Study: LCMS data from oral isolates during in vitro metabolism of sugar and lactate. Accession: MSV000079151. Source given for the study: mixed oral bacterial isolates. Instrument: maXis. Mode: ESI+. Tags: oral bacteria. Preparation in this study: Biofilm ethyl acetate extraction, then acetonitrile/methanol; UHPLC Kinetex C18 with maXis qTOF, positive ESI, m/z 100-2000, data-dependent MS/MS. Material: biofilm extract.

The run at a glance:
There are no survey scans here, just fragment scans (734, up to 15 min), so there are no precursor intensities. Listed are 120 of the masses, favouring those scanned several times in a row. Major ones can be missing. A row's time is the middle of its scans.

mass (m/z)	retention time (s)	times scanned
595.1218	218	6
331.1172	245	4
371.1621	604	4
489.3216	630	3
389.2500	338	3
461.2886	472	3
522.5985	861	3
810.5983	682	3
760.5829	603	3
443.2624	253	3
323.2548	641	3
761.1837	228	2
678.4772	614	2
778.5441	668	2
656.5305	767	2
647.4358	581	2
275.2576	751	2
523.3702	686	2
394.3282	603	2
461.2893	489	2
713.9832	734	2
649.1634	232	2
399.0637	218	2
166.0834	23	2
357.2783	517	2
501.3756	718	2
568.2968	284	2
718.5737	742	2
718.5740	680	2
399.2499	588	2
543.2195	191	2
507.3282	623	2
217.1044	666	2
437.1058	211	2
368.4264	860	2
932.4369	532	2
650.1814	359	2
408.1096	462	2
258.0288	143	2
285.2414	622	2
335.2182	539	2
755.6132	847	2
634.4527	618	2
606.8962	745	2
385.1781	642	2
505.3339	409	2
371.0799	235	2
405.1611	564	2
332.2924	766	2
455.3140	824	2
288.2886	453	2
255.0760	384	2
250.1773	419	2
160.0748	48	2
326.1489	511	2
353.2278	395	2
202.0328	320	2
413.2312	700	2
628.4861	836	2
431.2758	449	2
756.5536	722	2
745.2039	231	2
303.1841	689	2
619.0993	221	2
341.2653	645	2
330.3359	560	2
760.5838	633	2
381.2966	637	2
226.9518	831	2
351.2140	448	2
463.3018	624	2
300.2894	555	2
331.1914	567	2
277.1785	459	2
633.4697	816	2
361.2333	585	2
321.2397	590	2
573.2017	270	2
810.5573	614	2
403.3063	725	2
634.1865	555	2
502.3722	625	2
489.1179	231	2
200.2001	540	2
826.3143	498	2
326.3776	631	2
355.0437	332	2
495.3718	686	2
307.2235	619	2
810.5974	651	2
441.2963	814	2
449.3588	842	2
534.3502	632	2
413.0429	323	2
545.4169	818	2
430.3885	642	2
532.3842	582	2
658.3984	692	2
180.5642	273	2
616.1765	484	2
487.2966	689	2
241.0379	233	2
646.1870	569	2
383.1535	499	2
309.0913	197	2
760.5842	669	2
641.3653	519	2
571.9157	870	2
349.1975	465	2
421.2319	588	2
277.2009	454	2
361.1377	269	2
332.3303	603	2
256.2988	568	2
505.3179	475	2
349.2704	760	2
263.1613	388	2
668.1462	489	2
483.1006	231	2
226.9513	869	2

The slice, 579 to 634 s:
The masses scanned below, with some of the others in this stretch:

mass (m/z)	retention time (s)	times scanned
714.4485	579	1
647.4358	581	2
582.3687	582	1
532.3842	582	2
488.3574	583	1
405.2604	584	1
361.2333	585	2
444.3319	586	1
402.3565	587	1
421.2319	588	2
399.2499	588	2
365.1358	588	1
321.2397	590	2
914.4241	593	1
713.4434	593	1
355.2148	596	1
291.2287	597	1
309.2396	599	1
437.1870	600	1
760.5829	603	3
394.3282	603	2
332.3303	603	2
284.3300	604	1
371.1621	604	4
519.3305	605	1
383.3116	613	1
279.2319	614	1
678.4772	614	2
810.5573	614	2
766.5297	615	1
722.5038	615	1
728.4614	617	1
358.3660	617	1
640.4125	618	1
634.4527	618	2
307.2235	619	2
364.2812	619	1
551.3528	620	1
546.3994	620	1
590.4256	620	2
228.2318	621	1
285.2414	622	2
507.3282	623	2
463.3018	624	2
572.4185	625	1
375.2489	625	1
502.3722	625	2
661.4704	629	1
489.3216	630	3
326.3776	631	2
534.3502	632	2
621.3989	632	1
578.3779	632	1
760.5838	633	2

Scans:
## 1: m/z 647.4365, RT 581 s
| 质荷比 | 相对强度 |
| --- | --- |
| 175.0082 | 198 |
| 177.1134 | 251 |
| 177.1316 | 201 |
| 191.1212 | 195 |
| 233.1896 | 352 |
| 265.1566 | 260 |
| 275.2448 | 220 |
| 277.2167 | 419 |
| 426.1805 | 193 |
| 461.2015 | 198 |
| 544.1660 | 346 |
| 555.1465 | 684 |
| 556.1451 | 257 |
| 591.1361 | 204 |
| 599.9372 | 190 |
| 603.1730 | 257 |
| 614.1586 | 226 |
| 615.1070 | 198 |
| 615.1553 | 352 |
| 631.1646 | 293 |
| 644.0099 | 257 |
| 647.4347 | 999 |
Ion formula probably C34H63O11+. Another ion of the same compound would help confirm this. Much of the strong signal is not assigned to this ion.

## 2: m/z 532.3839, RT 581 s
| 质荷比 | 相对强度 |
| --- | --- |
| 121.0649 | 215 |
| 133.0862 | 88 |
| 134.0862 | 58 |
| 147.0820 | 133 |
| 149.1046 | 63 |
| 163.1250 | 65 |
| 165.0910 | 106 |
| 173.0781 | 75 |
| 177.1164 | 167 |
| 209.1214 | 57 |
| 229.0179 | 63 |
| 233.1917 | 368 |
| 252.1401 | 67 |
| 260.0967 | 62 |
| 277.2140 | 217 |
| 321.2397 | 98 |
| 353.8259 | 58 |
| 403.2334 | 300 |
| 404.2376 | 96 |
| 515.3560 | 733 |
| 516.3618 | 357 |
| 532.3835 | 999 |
Composition C28H54NO8+; not identified further. Class: Benzene and substituted derivatives.
Assigned peaks: 532.3835 precursor | 515.3560 C28H51O8+ | 403.2334 C20H35O8+ | 277.2140 C18H29O2+ | 252.1401 C17H18NO+ | 233.1917 C16H25O+ | 165.0910 C10H13O2+ | 147.0820 C10H11O+ | 121.0649 C8H9O+

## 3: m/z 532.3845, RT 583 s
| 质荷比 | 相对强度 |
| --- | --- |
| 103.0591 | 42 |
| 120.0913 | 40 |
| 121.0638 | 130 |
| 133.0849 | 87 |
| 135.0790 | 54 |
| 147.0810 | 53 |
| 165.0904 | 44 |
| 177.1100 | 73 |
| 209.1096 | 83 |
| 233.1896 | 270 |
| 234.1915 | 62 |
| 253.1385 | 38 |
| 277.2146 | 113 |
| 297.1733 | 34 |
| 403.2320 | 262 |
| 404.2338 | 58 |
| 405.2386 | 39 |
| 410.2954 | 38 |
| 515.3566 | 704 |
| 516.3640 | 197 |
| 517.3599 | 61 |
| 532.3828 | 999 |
Likely CC(C)(C)CC(C)(C)c1ccc(OCCOCCOCCOCCOCCOCCOCCO)cc1 (C28H50O8, [M+NH4]+). Class: Benzene and substituted derivatives.
Assigned peaks: 532.3828 precursor | 515.3566 C28H51O8+ | 403.2320 C20H35O8+ (piece *c1ccc(OCCOCCOCCOCCOCCOCCOCCO)cc1) | 277.2146 C18H29O2+ (piece *CCOCCOc1ccc(C(C)(C)CC(C)(C)C)cc1) | 233.1896 C16H25O+ (piece *CCOc1ccc(C(C)(C)CC(C)(C)C)cc1) | 165.0904 C10H13O2+ | 147.0810 C10H11O+ | 135.0790 C9H11O+ | 121.0638 C8H9O+
Candidates for C28H50O8 [M+NH4]+, with the chance of each: CC(C)(C)CC(C)(C)c1ccc(OCCOCCOCCOCCOCCOCCOCCO)cc1 (73%) | CCCCCC(C)(C)c1ccc(OCCOCCOCCOCCOCCOCCOCCO)cc1 (4%) | none of these (23%)

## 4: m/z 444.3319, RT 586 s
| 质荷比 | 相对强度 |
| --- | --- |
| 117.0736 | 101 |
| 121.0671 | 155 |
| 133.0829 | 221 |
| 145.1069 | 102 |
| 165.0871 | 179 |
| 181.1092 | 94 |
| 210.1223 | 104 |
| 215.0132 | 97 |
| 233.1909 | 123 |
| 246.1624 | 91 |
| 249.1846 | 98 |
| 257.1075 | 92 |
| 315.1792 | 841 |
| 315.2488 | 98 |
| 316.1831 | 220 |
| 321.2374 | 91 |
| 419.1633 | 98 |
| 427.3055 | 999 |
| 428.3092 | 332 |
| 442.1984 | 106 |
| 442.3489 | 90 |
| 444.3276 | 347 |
Tentatively CC(C)(C)CC(C)(C)c1ccc(OCCOCCOCCOCCOCCO)cc1 (C24H42O6, [M+NH4]+). This scan alone may not settle the call.
Assigned peaks: 444.3276 precursor | 427.3055 C24H43O6+ | 315.2488 C18H35O4+ | 315.1792 C16H27O6+ | 233.1909 C16H25O+
Candidates for C24H42O6 [M+NH4]+, with the chance of each: CC(C)(C)CC(C)(C)c1ccc(OCCOCCOCCOCCOCCO)cc1 (58%) | CCCCCC(C)(C)c1ccc(OCCOCCOCCOCCOCCO)cc1 (4%) | none of these (38%)

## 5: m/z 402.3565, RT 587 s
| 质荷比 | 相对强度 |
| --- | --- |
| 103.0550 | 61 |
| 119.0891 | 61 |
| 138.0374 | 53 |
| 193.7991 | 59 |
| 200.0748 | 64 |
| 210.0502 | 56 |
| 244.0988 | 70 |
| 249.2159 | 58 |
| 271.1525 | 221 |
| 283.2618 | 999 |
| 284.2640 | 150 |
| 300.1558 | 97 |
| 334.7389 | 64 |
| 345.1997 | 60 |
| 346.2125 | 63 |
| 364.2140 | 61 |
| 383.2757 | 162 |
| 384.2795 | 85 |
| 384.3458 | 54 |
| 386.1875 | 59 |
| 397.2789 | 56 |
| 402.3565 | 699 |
Ranked ion formulas (unconfirmed): C23H48NO4+ 0.13. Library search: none.

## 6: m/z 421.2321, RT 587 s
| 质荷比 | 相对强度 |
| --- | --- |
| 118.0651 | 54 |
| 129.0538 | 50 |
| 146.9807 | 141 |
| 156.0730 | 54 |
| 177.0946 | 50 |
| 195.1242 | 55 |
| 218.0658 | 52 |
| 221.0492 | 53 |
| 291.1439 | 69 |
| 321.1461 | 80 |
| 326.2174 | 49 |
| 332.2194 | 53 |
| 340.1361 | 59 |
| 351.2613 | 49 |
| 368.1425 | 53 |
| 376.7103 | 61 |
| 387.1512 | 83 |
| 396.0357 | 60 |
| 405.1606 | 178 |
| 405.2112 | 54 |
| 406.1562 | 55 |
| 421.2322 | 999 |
Ion formula probably C18H39NaO7P+.

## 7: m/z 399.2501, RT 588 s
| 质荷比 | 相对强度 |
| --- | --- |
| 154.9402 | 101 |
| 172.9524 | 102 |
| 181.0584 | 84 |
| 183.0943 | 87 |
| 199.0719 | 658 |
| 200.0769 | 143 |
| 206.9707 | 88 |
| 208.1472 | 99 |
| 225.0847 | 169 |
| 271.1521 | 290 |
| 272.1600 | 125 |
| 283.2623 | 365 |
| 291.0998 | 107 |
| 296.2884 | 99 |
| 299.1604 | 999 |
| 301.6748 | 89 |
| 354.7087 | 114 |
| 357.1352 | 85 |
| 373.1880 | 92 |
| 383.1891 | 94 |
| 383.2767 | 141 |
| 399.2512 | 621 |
Ion formula probably C18H40O7P+. Class: Organic phosphoric acids and derivatives.
Assigned peaks: 299.1604 C12H28O6P+ | 199.0719 C6H16O5P+

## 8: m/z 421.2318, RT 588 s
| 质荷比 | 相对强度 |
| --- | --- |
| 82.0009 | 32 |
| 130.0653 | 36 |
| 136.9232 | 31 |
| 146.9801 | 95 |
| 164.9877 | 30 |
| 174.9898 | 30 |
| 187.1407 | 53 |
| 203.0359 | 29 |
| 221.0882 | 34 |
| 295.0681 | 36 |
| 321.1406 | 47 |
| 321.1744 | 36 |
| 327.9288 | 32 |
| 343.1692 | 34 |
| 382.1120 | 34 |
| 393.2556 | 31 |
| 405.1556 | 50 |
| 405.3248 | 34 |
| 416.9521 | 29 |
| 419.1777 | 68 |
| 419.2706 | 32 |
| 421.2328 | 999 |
Ion formula probably C18H39NaO7P+. Another ion of the same compound would help confirm this.

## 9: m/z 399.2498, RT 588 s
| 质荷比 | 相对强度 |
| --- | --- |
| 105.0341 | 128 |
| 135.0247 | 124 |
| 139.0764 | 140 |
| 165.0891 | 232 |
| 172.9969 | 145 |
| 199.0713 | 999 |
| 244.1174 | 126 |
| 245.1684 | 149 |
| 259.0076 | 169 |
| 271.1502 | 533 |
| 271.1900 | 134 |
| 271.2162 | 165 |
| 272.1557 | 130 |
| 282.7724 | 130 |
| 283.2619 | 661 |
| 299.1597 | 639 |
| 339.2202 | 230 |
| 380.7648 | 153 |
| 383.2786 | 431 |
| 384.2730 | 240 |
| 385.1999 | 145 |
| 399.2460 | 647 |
Tentatively Tri(butoxyethyl)phosphate, CCCCOCCOP(=O)(OCCOCCCC)OCCOCCCC (C18H39O7P, [M+H]+). Much of the strong signal is not assigned to this ion.

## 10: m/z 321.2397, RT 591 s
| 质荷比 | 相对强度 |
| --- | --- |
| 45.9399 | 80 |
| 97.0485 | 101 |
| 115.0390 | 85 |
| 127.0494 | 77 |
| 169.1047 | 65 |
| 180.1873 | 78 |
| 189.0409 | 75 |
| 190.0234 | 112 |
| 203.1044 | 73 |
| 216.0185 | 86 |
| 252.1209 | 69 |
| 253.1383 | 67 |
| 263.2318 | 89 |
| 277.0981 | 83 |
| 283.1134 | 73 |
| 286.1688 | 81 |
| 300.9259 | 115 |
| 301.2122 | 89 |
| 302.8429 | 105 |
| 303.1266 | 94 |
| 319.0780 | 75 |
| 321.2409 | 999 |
Ion formula probably C20H33O3+. This scan alone may not settle the call.

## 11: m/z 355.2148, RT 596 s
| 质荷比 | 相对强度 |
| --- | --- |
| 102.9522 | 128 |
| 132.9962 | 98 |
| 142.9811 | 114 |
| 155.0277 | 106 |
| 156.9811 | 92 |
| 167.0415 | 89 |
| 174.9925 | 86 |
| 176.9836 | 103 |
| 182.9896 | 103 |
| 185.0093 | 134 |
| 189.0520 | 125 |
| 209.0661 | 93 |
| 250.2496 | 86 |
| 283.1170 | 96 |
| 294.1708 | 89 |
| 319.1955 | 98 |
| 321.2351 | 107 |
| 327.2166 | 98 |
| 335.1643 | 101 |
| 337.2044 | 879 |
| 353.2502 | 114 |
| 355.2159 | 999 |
Losses from the precursor: H2O to 337.2044, CO to 327.2166. Formula: undetermined. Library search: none.

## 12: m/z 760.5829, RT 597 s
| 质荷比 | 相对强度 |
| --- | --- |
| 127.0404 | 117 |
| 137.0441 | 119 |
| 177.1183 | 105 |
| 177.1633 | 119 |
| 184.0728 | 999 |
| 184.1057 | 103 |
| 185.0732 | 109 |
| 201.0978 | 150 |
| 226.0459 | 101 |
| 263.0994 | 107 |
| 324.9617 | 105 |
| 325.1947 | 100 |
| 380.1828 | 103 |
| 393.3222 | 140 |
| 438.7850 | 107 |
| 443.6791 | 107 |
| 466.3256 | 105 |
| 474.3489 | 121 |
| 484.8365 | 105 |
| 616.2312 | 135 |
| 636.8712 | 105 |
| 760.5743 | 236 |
Tentatively the lipid PC 34:1 (C42H82NO8P, [M+H]+).
Assigned peaks: 760.5743 precursor | 466.3256 C23H49NO6P+ | 226.0459 C6H13NO6P+ | 184.0728 C5H15NO4P+ | 177.1633 C13H21+ | 137.0441 C4H9O5+ | 127.0404 C6H7O3+

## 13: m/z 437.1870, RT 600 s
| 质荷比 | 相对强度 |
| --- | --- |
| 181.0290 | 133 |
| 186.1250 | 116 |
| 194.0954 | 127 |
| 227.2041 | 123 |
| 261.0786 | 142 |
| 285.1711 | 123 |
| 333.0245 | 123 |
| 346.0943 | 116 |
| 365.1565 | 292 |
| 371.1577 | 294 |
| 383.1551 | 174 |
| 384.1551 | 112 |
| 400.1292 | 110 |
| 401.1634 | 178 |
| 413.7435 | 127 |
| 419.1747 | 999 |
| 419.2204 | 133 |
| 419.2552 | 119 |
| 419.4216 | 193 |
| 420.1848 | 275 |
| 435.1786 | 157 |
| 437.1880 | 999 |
Losses from the precursor: H2O to 419.1747, 2 H2O to 401.1634, 3 H2O to 383.1551. Ranked ion formulas (unconfirmed): C28H25N2O3+ 0.56. Top candidate: [M+H]+ of C28H24N2O3. If C28H25N2O3+: peaks explained: 419.1747 C28H23N2O2+, 401.1634 C28H21N2O+, 384.1551 C25H22NO3+, 383.1551 C28H19N2+, 371.1577 C27H19N2+, 365.1565 C26H21O2+, 194.0954 C14H12N+. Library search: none.

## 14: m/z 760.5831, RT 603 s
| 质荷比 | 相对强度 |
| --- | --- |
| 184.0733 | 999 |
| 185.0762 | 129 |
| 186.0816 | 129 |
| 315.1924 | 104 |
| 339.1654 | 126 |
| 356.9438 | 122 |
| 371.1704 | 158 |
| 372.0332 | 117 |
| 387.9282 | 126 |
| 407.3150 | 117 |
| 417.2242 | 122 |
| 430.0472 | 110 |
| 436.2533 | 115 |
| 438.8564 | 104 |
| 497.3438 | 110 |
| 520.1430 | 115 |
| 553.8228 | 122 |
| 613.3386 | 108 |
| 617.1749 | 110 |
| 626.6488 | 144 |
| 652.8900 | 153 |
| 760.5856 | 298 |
Tentatively the lipid PC 34:1 (C42H82NO8P, [M+H]+).

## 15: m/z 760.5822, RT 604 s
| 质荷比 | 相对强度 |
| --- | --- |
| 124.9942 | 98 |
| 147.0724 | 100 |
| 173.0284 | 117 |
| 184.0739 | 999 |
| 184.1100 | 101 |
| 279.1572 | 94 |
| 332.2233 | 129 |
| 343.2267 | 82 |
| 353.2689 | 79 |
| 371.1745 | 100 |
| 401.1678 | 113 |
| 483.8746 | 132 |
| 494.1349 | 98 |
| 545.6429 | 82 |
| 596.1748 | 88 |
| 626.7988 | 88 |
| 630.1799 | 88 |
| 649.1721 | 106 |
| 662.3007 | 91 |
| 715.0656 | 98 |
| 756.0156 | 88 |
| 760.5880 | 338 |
Tentatively the lipid PC 34:1 (C42H82NO8P, [M+H]+).
Assigned peaks: 760.5880 precursor | 353.2689 C21H37O4+ | 332.2233 C20H30NO3+ | 279.1572 C16H23O4+

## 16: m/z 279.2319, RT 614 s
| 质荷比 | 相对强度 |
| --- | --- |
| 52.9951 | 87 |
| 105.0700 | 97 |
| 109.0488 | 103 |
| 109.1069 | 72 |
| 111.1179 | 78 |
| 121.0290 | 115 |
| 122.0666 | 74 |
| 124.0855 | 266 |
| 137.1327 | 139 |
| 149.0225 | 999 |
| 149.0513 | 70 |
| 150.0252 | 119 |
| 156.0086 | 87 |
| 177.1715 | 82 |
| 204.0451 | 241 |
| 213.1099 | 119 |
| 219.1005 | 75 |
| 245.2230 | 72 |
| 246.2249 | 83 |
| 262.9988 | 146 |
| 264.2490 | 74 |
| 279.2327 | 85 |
Fragments with one fitting formula: 137.1327 C10H17+, 111.1179 C8H15+. Formula: undetermined. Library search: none.

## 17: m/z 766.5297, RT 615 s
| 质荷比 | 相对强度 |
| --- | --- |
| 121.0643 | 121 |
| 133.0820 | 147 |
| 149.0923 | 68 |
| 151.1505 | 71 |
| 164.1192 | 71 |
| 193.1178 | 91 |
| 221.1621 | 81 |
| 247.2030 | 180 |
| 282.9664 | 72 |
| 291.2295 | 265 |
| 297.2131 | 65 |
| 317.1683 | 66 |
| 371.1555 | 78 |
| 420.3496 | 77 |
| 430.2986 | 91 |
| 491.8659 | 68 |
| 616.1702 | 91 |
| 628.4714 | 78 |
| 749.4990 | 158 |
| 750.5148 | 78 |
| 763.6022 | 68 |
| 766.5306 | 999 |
Losses from the precursor: NH3 to 749.4990. Formula: undetermined. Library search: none.

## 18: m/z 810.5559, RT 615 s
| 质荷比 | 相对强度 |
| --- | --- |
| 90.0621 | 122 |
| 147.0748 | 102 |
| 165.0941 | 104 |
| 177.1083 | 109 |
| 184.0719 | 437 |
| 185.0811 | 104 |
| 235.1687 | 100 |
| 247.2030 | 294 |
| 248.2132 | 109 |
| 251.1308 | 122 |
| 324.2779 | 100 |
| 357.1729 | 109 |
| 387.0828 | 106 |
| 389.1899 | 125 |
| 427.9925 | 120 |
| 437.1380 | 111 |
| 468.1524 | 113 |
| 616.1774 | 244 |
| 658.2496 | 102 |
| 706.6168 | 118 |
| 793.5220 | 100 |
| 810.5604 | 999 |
Losses from the precursor: NH3 to 793.5220. Fragments with one fitting formula: 147.0748 C5H11N2O3+. Formula: undetermined. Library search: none.

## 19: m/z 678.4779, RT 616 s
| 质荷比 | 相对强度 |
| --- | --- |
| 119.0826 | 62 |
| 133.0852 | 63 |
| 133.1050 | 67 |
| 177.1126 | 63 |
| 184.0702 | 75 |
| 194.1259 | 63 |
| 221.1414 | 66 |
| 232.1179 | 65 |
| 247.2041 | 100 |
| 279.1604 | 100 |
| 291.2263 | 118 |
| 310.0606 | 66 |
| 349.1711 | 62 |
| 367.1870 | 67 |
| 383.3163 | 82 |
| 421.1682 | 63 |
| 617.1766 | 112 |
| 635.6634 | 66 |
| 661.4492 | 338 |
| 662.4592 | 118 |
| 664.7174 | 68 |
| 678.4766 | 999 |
Ion formula probably C35H68NO11+. This scan alone may not settle the call.
Assigned peaks: 678.4766 precursor | 661.4492 C35H65O11+ | 383.3163 C23H43O4+ | 367.1870 C23H27O4+ | 279.1604 C16H23O4+ | 247.2041 C17H27O+ | 232.1179 C10H18NO5+ | 177.1126 C8H17O4+ | 133.0852 C6H13O3+
Candidates for C35H64O11 [M+NH4]+, with the chance of each: CCCCCCCCCc1ccc(OCCOCCOCCOCCOCCOCCOCCOCCOCCOCCO)cc1 (32%) | CCCCCCCCCc1ccccc1OCCOCCOCCOCCOCCOCCOCCOCCOCCOCCO (3%) | none of these (65%)

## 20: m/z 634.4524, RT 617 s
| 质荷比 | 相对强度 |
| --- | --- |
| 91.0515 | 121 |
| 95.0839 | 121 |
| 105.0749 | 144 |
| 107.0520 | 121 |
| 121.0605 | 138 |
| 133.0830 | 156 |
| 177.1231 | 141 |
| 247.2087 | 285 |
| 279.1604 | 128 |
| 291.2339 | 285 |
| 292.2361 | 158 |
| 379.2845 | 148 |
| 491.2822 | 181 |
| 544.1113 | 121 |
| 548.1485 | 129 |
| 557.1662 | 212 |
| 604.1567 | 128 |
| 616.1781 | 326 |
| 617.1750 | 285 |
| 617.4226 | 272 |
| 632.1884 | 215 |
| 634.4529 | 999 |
Ion formula probably C33H64NO10+. Much of the strong signal is not assigned to this ion.

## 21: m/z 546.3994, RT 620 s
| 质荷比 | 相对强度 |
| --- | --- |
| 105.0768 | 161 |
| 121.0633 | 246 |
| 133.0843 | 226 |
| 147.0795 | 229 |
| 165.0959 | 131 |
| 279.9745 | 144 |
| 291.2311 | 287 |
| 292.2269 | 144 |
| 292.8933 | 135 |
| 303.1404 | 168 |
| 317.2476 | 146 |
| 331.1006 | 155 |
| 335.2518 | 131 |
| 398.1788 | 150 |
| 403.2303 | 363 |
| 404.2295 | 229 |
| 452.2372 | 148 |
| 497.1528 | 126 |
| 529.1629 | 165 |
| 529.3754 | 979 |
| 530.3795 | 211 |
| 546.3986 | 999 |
Formula: undetermined. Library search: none.

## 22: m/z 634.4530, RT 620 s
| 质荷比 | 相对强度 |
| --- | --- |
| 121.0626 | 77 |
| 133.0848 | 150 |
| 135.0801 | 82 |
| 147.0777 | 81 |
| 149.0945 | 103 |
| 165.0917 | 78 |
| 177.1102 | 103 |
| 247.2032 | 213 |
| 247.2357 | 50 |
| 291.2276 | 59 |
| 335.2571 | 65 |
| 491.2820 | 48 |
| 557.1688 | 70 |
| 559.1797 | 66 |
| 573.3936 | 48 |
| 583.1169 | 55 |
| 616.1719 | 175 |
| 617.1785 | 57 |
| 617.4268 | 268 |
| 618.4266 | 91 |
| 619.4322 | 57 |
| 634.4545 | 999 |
Ion formula probably C33H64NO10+.
Assigned peaks: 634.4545 precursor | 618.4266 C32H60NO10+ | 617.4268 C33H61O10+ | 573.3936 C31H57O9+ | 491.2820 C24H43O10+ | 335.2571 C21H35O3+ | 247.2032 C17H27O+ | 177.1102 C8H17O4+ | 165.0917 C10H13O2+ | 149.0945 C10H13O+ | 135.0801 C9H11O+ | 133.0848 C6H13O3+ | 121.0626 C8H9O+

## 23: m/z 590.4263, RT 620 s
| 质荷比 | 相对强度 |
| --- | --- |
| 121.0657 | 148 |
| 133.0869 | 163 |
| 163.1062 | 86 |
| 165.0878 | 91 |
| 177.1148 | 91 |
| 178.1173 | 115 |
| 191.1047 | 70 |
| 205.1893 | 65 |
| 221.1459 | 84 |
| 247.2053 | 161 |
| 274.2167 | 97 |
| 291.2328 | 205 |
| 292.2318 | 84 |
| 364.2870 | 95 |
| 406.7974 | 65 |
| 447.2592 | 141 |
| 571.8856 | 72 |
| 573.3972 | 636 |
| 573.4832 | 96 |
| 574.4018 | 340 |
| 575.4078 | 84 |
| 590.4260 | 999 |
Tentatively CCCCCCCCCc1ccc(OCCOCCOCCOCCOCCOCCOCCOCCO)cc1 (C31H56O9, [M+NH4]+).
Assigned peaks: 590.4260 precursor | 573.3972 C31H57O9+ | 447.2592 C22H39O9+ | 291.2328 C19H31O2+ | 274.2167 C18H28NO+ | 247.2053 C17H27O+ | 191.1047 C12H15O2+ | 121.0657 C8H9O+
Candidates for C31H56O9 [M+NH4]+, with the chance of each: CCCCCCCCCc1ccc(OCCOCCOCCOCCOCCOCCOCCOCCO)cc1 (69%) | none of these (31%)

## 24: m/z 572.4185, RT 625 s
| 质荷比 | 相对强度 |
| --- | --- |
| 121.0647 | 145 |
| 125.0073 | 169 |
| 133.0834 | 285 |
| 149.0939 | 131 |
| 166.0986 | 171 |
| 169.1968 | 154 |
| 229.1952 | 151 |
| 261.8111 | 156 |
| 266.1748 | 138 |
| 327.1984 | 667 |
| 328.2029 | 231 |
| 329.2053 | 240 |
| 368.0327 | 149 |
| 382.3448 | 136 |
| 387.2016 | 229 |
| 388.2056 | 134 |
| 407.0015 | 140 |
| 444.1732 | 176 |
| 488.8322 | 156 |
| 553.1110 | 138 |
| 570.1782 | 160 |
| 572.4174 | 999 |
Ion formula probably C31H58NO8+. Another ion of the same compound would help confirm this.

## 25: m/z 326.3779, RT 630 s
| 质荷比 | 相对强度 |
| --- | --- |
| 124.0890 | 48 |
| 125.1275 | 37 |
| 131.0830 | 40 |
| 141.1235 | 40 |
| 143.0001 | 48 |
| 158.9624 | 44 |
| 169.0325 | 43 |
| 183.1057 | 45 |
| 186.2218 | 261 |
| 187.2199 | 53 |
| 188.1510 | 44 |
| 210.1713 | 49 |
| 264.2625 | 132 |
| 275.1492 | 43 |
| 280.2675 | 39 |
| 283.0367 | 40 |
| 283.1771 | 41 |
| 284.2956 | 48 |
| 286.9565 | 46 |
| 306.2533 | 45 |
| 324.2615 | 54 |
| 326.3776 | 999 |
Tentatively Didecyl-dimethylammonium, CCCCCCCCCC[N+](C)(C)CCCCCCCCCC or a related isomer (C22H48N, [M]+).

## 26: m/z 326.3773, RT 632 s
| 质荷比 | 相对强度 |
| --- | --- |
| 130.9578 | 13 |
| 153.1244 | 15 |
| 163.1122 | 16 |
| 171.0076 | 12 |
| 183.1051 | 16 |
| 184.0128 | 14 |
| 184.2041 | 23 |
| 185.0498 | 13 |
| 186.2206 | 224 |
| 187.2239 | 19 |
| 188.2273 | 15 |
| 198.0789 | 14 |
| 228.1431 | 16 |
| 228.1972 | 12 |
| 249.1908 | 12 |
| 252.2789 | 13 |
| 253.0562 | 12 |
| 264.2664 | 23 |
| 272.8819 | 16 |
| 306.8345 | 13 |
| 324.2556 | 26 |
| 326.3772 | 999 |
Tentatively Didecyl-dimethylammonium, CCCCCCCCCC[N+](C)(C)CCCCCCCCCC or a related isomer (C22H48N, [M]+).
Assigned peaks: 326.3772 precursor | 186.2206 C12H28N+ | 184.2041 C12H26N+

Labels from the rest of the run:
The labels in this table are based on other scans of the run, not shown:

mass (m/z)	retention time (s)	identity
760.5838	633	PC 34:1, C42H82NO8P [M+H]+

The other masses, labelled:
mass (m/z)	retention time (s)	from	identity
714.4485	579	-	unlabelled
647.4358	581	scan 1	tentatively C34H63O11+ (the spectrum may be mixed)
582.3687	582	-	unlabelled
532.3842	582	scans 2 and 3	likely CC(C)(C)CC(C)(C)c1ccc(OCCOCCOCCOCCOCCOCCOCCO)cc1, C28H50O8 [M+NH4]+, usually a lab contaminant
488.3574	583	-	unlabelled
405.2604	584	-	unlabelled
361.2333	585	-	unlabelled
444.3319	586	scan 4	tentatively CC(C)(C)CC(C)(C)c1ccc(OCCOCCOCCOCCOCCO)cc1, C24H42O6 [M+NH4]+, usually a lab contaminant
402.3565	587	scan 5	unlabelled
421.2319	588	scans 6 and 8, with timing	probably [M+Na]+ of the molecule that gives 399.2499 (tentatively Tri(butoxyethyl)phosphate), usually a lab contaminant
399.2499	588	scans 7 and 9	tentatively Tri(butoxyethyl)phosphate, C18H39O7P [M+H]+ (the spectrum may be mixed), usually a lab contaminant
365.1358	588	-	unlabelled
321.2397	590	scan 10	tentatively C20H33O3+
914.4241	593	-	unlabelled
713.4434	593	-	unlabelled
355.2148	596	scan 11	unlabelled
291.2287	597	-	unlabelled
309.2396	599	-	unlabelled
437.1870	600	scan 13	unlabelled
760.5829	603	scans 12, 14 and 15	tentatively PC 34:1, C42H82NO8P [M+H]+
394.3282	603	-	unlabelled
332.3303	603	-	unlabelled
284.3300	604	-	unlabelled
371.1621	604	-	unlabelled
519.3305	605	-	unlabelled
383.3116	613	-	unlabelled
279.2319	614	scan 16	unlabelled
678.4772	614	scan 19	tentatively C35H68NO11+, in a PEG-type series, so probably a contaminant
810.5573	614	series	likely a PEG-type polymer or detergent, in a series 44.026 Da apart in neutral mass
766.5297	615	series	likely a PEG-type polymer or detergent, in a series 44.026 Da apart in neutral mass
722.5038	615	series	likely a PEG-type polymer or detergent, in a series 44.026 Da apart in neutral mass
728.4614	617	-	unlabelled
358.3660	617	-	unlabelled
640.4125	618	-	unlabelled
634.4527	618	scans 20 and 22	tentatively C33H64NO10+ (the spectrum may be mixed), in a PEG-type series, so probably a contaminant
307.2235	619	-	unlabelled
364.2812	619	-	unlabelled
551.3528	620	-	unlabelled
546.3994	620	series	likely a PEG-type polymer or detergent, in a series 44.026 Da apart in neutral mass
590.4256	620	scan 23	tentatively CCCCCCCCCc1ccc(OCCOCCOCCOCCOCCOCCOCCOCCO)cc1, C31H56O9 [M+NH4]+, usually a lab contaminant
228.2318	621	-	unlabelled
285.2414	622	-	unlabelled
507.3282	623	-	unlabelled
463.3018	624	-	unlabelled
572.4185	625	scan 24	tentatively C31H58NO8+
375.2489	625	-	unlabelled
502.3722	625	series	likely a PEG-type polymer or detergent, in a series 44.026 Da apart in neutral mass
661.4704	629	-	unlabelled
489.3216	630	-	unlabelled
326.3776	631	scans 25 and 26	tentatively Didecyl-dimethylammonium or an isomer, C22H48N [M]+, usually a lab contaminant
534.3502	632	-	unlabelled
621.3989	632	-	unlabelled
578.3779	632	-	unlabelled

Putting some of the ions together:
- At 588 s, 2 masses probably come from one molecule, tentatively Tri(butoxyethyl)phosphate (C18H39O7P), usually a lab contaminant: 399.2499 [M+H]+ and 421.2319 [M+Na]+.